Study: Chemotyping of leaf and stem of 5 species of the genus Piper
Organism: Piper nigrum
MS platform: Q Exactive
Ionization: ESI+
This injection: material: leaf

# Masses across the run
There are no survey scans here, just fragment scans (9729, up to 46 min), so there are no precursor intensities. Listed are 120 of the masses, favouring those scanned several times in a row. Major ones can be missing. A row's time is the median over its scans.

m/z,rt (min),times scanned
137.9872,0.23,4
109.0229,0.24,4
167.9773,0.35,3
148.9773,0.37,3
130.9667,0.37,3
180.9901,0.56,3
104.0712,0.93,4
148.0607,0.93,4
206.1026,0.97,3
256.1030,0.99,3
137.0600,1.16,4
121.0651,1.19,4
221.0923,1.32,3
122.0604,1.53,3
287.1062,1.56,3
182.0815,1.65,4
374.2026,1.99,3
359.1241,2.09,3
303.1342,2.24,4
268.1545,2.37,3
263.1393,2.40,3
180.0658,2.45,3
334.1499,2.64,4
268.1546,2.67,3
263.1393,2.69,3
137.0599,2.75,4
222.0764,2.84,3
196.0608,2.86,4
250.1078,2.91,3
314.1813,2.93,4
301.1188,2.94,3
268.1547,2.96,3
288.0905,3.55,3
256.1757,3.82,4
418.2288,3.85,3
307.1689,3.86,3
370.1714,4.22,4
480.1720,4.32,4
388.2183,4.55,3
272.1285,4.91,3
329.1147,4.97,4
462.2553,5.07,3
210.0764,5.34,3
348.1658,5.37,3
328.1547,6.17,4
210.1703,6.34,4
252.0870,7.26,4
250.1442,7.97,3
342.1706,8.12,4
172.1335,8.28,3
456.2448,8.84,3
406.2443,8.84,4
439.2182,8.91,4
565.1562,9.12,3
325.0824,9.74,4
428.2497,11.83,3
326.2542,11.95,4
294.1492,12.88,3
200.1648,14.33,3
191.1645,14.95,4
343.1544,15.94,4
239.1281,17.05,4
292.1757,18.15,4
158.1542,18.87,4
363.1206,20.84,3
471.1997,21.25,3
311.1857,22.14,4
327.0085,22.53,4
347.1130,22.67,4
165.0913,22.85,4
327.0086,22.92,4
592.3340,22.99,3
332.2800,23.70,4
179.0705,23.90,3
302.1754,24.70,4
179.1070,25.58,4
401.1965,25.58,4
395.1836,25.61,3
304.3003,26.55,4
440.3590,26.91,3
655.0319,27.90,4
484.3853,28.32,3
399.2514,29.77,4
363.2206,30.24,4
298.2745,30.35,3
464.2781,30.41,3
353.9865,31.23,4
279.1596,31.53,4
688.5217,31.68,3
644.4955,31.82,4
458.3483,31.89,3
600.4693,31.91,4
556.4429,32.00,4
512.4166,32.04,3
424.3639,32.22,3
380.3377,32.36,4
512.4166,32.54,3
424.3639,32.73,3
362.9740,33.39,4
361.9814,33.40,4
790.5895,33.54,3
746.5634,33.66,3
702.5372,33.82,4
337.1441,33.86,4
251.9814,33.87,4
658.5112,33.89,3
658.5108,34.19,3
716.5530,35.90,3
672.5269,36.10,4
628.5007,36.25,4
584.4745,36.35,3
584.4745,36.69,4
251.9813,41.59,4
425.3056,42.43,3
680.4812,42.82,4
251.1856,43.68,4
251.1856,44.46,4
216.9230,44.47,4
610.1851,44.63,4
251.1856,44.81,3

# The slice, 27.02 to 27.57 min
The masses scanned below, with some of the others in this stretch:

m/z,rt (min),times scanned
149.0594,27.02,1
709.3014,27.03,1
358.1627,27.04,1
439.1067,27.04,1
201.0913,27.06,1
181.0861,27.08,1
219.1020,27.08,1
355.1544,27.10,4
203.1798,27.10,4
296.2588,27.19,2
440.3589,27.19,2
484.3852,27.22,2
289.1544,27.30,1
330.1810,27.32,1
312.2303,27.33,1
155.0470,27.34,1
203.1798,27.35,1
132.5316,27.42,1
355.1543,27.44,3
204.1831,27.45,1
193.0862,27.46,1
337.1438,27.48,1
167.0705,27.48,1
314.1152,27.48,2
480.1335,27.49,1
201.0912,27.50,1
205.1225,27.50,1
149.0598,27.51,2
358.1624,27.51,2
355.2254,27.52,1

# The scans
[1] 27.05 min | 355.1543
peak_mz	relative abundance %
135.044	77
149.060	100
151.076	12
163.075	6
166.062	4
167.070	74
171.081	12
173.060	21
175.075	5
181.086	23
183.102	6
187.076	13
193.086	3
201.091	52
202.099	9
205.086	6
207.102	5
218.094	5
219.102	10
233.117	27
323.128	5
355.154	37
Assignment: Ion formula C21H23O5+; adduct and structure open.
Assigned peaks:
  355.154: C21H23O5+ (precursor)
  323.128: C20H19O4+ (CH4O lost)
  233.117: C14H17O3+
  219.102: C13H15O3+
  207.102: C12H15O3+
  205.086: C12H13O3+
  201.091: C13H13O2+
  187.076: C12H11O2+
  183.102: C10H15O3+
  181.086: C10H13O3+
  175.075: C11H11O2+
  173.060: C11H9O2+
  171.081: C12H11O+
  167.070: C9H11O3+
  163.075: C10H11O2+
  151.076: C9H11O2+
  149.060: C9H9O2+
  135.044: C8H7O2+

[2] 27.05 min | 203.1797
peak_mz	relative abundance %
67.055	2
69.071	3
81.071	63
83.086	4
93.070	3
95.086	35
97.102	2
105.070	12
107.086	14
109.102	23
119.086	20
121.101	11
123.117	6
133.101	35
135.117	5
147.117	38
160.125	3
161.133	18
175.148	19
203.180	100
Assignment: Ion formula C15H23+; adduct and structure open.
Assigned peaks:
  203.180: C15H23+ (precursor)
  175.148: C13H19+ (C2H4 lost)
  161.133: C12H17+ (C3H6 lost)
  147.117: C11H15+ (C4H8 lost)
  135.117: C10H15+ (C5H8 lost)
  133.101: C10H13+ (C5H10 lost)
  123.117: C9H15+ (C6H8 lost)
  121.101: C9H13+ (C6H10 lost)
  119.086: C9H11+ (C6H12 lost)
  109.102: C8H13+ (C7H10 lost)
  107.086: C8H11+ (C7H12 lost)
  105.070: C8H9+ (C7H14 lost)
  95.086: C7H11+
  93.070: C7H9+
  83.086: C6H11+
  81.071: C6H9+
  69.071: C5H9+

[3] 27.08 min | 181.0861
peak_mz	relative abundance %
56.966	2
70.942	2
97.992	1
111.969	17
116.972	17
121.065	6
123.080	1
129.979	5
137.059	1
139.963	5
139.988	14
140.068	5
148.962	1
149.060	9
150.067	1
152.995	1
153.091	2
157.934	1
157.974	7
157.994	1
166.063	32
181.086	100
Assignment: Likely formula C10H12O3 ([M+H]+, ion C10H13O3+).

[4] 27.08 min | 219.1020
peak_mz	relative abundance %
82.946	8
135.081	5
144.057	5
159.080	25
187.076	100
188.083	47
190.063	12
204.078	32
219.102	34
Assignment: Ion formula C13H15O3+; adduct and structure open. Likely class: Naphthalenes.
Assigned peaks:
  219.102: C13H15O3+ (precursor)
  204.078: C12H12O3+•
  190.063: C11H10O3+•
  188.083: C12H12O2+•
  187.076: C12H11O2+ (CH4O lost)
  159.080: C11H11O+ (C2H4O2 lost)
  135.081: C9H11O+ (C4H4O2 lost)

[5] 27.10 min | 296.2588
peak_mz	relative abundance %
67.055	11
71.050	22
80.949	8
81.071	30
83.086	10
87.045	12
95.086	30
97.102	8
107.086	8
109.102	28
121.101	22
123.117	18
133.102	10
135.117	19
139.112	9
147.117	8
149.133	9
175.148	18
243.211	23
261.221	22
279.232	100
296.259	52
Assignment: Ion formula C18H34NO2+; adduct and structure open.
Assigned peaks:
  296.259: C18H34NO2+ (precursor)
  279.232: C18H31O2+ (NH3 lost)
  261.221: C18H29O+ (H2O + NH3 lost)
  243.211: C18H27+ (2 H2O + NH3 lost)
  149.133: C11H17+
  147.117: C11H15+
  139.112: C9H15O+
  135.117: C10H15+
  133.102: C10H13+
  123.117: C9H15+
  121.101: C9H13+
  109.102: C8H13+
  107.086: C8H11+
  97.102: C7H13+
  95.086: C7H11+
  87.045: C4H7O2+
  83.086: C6H11+
  81.071: C6H9+
  71.050: C4H7O+
  67.055: C5H7+

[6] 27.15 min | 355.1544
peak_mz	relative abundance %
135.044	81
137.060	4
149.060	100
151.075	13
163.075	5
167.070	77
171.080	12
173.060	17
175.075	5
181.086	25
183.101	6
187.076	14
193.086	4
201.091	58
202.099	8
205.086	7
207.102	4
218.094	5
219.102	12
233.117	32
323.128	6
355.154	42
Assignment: Ion formula C21H23O5+; adduct and structure open.
Assigned peaks:
  355.154: C21H23O5+ (precursor)
  323.128: C20H19O4+ (CH4O lost)
  233.117: C14H17O3+
  219.102: C13H15O3+
  205.086: C12H13O3+
  201.091: C13H13O2+
  193.086: C11H13O3+
  187.076: C12H11O2+
  183.101: C10H15O3+
  181.086: C10H13O3+
  175.075: C11H11O2+
  173.060: C11H9O2+
  171.080: C12H11O+
  167.070: C9H11O3+
  163.075: C10H11O2+
  151.075: C9H11O2+
  149.060: C9H9O2+
  135.044: C8H7O2+

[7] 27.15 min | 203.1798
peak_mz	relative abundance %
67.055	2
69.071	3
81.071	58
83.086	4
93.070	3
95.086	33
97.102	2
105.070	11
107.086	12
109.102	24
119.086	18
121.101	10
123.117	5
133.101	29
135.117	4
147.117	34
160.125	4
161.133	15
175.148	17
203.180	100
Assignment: Ion formula C15H23+; adduct and structure open.
Assigned peaks:
  203.180: C15H23+ (precursor)
  175.148: C13H19+ (C2H4 lost)
  161.133: C12H17+ (C3H6 lost)
  147.117: C11H15+ (C4H8 lost)
  135.117: C10H15+ (C5H8 lost)
  133.101: C10H13+ (C5H10 lost)
  123.117: C9H15+ (C6H8 lost)
  121.101: C9H13+ (C6H10 lost)
  119.086: C9H11+ (C6H12 lost)
  109.102: C8H13+ (C7H10 lost)
  107.086: C8H11+ (C7H12 lost)
  105.070: C8H9+ (C7H14 lost)
  95.086: C7H11+
  93.070: C7H9+
  83.086: C6H11+
  81.071: C6H9+
  69.071: C5H9+

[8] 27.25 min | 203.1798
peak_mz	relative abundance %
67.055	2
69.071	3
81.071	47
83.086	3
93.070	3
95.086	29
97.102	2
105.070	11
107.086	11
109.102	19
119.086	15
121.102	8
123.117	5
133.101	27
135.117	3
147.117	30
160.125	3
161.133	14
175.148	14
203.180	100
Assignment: Ion formula C15H23+; adduct and structure open.
Assigned peaks:
  203.180: C15H23+ (precursor)
  175.148: C13H19+ (C2H4 lost)
  161.133: C12H17+ (C3H6 lost)
  147.117: C11H15+ (C4H8 lost)
  135.117: C10H15+ (C5H8 lost)
  133.101: C10H13+ (C5H10 lost)
  123.117: C9H15+ (C6H8 lost)
  121.102: C9H13+ (C6H10 lost)
  119.086: C9H11+ (C6H12 lost)
  109.102: C8H13+ (C7H10 lost)
  107.086: C8H11+ (C7H12 lost)
  105.070: C8H9+ (C7H14 lost)
  97.102: C7H13+
  95.086: C7H11+
  93.070: C7H9+
  83.086: C6H11+
  81.071: C6H9+
  69.071: C5H9+

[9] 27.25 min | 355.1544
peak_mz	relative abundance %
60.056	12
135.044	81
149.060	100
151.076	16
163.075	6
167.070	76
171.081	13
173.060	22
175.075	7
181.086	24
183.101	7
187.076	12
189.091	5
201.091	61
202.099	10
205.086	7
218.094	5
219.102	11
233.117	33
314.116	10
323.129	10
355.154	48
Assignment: Ion formula C21H23O5+; adduct and structure open.
Assigned peaks:
  355.154: C21H23O5+ (precursor)
  323.129: C20H19O4+ (CH4O lost)
  314.116: C18H18O5+•
  233.117: C14H17O3+
  219.102: C13H15O3+
  205.086: C12H13O3+
  202.099: C13H14O2+•
  201.091: C13H13O2+
  189.091: C12H13O2+
  187.076: C12H11O2+
  183.101: C10H15O3+
  181.086: C10H13O3+
  175.075: C11H11O2+
  173.060: C11H9O2+
  171.081: C12H11O+
  167.070: C9H11O3+
  163.075: C10H11O2+
  151.076: C9H11O2+
  149.060: C9H9O2+
  135.044: C8H7O2+

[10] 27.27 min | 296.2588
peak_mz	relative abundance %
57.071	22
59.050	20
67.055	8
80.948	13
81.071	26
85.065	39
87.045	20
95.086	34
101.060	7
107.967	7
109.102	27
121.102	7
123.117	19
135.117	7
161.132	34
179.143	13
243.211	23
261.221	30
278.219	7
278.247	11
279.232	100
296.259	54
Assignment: Ion formula C18H34NO2+; adduct and structure open.
Structure candidates for C18H30O2 [M+NH4]+, most likely first:
  6,10,14-trimethylpentadeca-5,9-diene-2,12-dione, CC(=O)CCC=C(C)CCC=C(C)CC(=O)CC(C)C, p=0.07
  something else, p=0.93
Assigned peaks:
  296.259: C18H34NO2+ (precursor)
  279.232: C18H31O2+ (NH3 lost)
  261.221: C18H29O+ (H2O + NH3 lost)
  243.211: C18H27+ (2 H2O + NH3 lost)
  179.143: C12H19O+
  161.132: C12H17+
  135.117: C10H15+
  123.117: C9H15+
  121.102: C9H13+
  109.102: C8H13+
  101.060: C5H9O2+
  95.086: C7H11+
  87.045: C4H7O2+
  85.065: C5H9O+
  81.071: C6H9+
  67.055: C5H7+
  59.050: C3H7O+
  57.071: C4H9+

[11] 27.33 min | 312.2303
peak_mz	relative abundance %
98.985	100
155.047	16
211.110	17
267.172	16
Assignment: Likely formula C14H31O4P ([M+NH4]+, ion C14H35NO4P+). Likely class: Organic phosphoric acids and derivatives.
Structure candidates for C14H31O4P [M+NH4]+, most likely first:
  dibutyl hexyl phosphate, CCCCCCOP(=O)(OCCCC)OCCCC, p=0.11
  butyl ethyl octyl phosphate, CCCCCCCCOP(=O)(OCC)OCCCC, p=0.04
  something else, p=0.85
Assigned peaks:
  267.172: C12H28O4P+ (C2H7N lost)
  211.110: C8H20O4P+
  155.047: C4H12O4P+
  98.985: H4O4P+

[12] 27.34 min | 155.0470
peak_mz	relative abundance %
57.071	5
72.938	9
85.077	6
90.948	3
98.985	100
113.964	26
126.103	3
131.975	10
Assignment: Likely Diethyl hydrogen phosphate, CCOP(=O)(O)OCC (C4H11O4P, [M+H]+). Likely class: Organic phosphoric acids and derivatives.
Structure candidates for C4H11O4P [M+H]+, most likely first:
  Diethyl hydrogen phosphate, CCOP(=O)(O)OCC, p=0.89
  something else, p=0.11
Assigned peaks:
  98.985: H4O4P+ (C4H8 lost)
  57.071: C4H9+ (H3PO4 lost)

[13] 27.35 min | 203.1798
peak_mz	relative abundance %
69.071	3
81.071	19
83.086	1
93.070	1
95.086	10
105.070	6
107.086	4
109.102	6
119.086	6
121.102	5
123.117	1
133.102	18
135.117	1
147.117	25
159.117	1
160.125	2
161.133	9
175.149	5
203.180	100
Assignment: Ion formula C15H23+; adduct and structure open.
Assigned peaks:
  203.180: C15H23+ (precursor)
  175.149: C13H19+ (C2H4 lost)
  161.133: C12H17+ (C3H6 lost)
  159.117: C12H15+ (C3H8 lost)
  147.117: C11H15+ (C4H8 lost)
  135.117: C10H15+ (C5H8 lost)
  133.102: C10H13+ (C5H10 lost)
  123.117: C9H15+ (C6H8 lost)
  121.102: C9H13+ (C6H10 lost)
  119.086: C9H11+ (C6H12 lost)
  109.102: C8H13+ (C7H10 lost)
  107.086: C8H11+ (C7H12 lost)
  105.070: C8H9+ (C7H14 lost)
  95.086: C7H11+
  83.086: C6H11+
  81.071: C6H9+
  69.071: C5H9+

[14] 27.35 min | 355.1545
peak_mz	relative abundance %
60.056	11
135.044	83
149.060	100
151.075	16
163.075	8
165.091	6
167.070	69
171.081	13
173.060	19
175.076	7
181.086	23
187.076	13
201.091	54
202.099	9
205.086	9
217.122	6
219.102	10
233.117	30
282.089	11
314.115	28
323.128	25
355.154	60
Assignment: Ion formula C21H23O5+; adduct and structure open.
Assigned peaks:
  355.154: C21H23O5+ (precursor)
  323.128: C20H19O4+ (CH4O lost)
  314.115: C18H18O5+•
  282.089: C17H14O4+•
  233.117: C14H17O3+
  219.102: C13H15O3+
  217.122: C14H17O2+
  205.086: C12H13O3+
  201.091: C13H13O2+
  187.076: C12H11O2+
  181.086: C10H13O3+
  175.076: C11H11O2+
  173.060: C11H9O2+
  171.081: C12H11O+
  167.070: C9H11O3+
  165.091: C10H13O2+
  163.075: C10H11O2+
  151.075: C9H11O2+
  149.060: C9H9O2+
  135.044: C8H7O2+

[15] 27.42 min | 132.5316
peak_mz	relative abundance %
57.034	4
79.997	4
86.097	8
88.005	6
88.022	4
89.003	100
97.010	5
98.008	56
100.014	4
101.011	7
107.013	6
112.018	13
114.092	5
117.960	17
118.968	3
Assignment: Unknown.

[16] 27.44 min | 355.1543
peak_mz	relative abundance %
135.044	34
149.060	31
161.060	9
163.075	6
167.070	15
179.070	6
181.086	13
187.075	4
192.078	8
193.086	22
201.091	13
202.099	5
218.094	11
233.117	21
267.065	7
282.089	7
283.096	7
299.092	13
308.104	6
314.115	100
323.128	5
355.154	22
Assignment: Ion formula C21H23O5+; adduct and structure open.
Assigned peaks:
  355.154: C21H23O5+ (precursor)
  323.128: C20H19O4+ (CH4O lost)
  314.115: C18H18O5+•
  299.092: C17H15O5+ (C4H8 lost)
  283.096: C17H15O4+ (C4H8O lost)
  267.065: C16H11O4+ (C5H12O lost)
  233.117: C14H17O3+
  218.094: C13H14O3+•
  201.091: C13H13O2+
  193.086: C11H13O3+
  187.075: C12H11O2+
  181.086: C10H13O3+
  179.070: C10H11O3+
  167.070: C9H11O3+
  163.075: C10H11O2+
  161.060: C10H9O2+
  149.060: C9H9O2+
  135.044: C8H7O2+

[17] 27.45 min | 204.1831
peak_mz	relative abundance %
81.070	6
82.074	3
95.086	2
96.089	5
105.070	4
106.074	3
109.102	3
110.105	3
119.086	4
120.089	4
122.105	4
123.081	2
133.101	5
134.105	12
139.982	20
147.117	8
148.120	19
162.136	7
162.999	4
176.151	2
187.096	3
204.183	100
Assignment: Mass differences fit C3H6 to 162.136, C4H8 to 148.120.

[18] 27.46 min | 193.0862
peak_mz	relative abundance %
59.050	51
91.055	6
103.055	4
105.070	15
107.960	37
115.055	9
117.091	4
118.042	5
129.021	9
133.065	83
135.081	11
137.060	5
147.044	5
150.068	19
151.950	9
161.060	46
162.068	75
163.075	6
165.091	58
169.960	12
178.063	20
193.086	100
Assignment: Ion formula C11H13O3+; adduct and structure open.
Assigned peaks:
  193.086: C11H13O3+ (precursor)
  178.063: C10H10O3+•
  165.091: C10H13O2+ (CO lost)
  163.075: C10H11O2+ (CH2O lost)
  162.068: C10H10O2+•
  161.060: C10H9O2+ (CH4O lost)
  150.068: C9H10O2+•
  147.044: C9H7O2+ (C2H6O lost)
  137.060: C8H9O2+ (C3H4O lost)
  135.081: C9H11O+ (C2H2O2 lost)
  133.065: C9H9O+ (C2H4O2 lost)
  115.055: C9H7+ (C2H6O3 lost)
  105.070: C8H9+ (C3H4O3 lost)
  103.055: C8H7+ (C3H6O3 lost)
  91.055: C7H7+
  59.050: C3H7O+

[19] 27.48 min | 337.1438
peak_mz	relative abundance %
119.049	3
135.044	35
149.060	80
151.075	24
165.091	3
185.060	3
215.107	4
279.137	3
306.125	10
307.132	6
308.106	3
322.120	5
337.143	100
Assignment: Ion formula C21H21O4+; adduct and structure open.
Assigned peaks:
  337.143: C21H21O4+ (precursor)
  306.125: C20H18O3+•
  215.107: C14H15O2+
  185.060: C12H9O2+
  151.075: C9H11O2+
  149.060: C9H9O2+
  135.044: C8H7O2+

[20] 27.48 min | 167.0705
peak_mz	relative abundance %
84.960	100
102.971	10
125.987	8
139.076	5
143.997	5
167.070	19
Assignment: Ion formula C9H11O3+; adduct and structure open. This ion alone may not settle the call. Some main peaks are unassigned, so the spectrum may be mixed.

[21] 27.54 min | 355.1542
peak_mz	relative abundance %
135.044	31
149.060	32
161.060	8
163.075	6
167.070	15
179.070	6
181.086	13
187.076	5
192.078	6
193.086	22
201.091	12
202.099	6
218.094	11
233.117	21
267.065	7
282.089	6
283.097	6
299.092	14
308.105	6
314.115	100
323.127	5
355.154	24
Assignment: Ion formula C21H23O5+; adduct and structure open.
Assigned peaks:
  355.154: C21H23O5+ (precursor)
  314.115: C18H18O5+•
  299.092: C17H15O5+ (C4H8 lost)
  283.097: C17H15O4+ (C4H8O lost)
  267.065: C16H11O4+ (C5H12O lost)
  233.117: C14H17O3+
  218.094: C13H14O3+•
  201.091: C13H13O2+
  193.086: C11H13O3+
  187.076: C12H11O2+
  181.086: C10H13O3+
  179.070: C10H11O3+
  167.070: C9H11O3+
  163.075: C10H11O2+
  161.060: C10H9O2+
  149.060: C9H9O2+
  135.044: C8H7O2+

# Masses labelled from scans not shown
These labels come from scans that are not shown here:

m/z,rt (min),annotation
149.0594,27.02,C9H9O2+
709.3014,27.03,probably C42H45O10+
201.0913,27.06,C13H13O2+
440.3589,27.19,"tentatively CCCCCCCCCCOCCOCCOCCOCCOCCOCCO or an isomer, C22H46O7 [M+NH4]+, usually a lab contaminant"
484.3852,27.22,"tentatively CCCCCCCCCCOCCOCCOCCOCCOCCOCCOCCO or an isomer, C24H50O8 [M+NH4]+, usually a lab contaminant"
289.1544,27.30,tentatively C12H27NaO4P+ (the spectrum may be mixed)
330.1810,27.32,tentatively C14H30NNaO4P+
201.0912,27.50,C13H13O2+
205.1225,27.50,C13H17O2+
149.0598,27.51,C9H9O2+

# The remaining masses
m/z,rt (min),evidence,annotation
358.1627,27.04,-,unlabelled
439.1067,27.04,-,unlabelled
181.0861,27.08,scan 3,probably C10H12O3 [M+H]+
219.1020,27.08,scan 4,C13H15O3+
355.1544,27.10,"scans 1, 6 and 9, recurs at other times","C21H23O5+ (perhaps background, or a peak's tail)"
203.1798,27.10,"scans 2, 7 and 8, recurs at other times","C15H23+ (perhaps background, or a peak's tail)"
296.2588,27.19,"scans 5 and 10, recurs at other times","C18H34NO2+ (perhaps background, or a peak's tail)"
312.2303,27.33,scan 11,probably C14H31O4P [M+NH4]+
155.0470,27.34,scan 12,"likely Diethyl hydrogen phosphate, C4H11O4P [M+H]+, usually a lab contaminant"
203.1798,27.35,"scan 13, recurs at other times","C15H23+ (perhaps background, or a peak's tail)"
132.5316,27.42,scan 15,unlabelled
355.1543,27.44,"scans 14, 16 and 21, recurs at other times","C21H23O5+ (perhaps background, or a peak's tail)"
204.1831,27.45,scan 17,unlabelled
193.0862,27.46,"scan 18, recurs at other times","C11H13O3+ (perhaps background, or a peak's tail)"
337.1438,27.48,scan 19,C21H21O4+
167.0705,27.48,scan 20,probably C9H11O3+ (the spectrum may be mixed)
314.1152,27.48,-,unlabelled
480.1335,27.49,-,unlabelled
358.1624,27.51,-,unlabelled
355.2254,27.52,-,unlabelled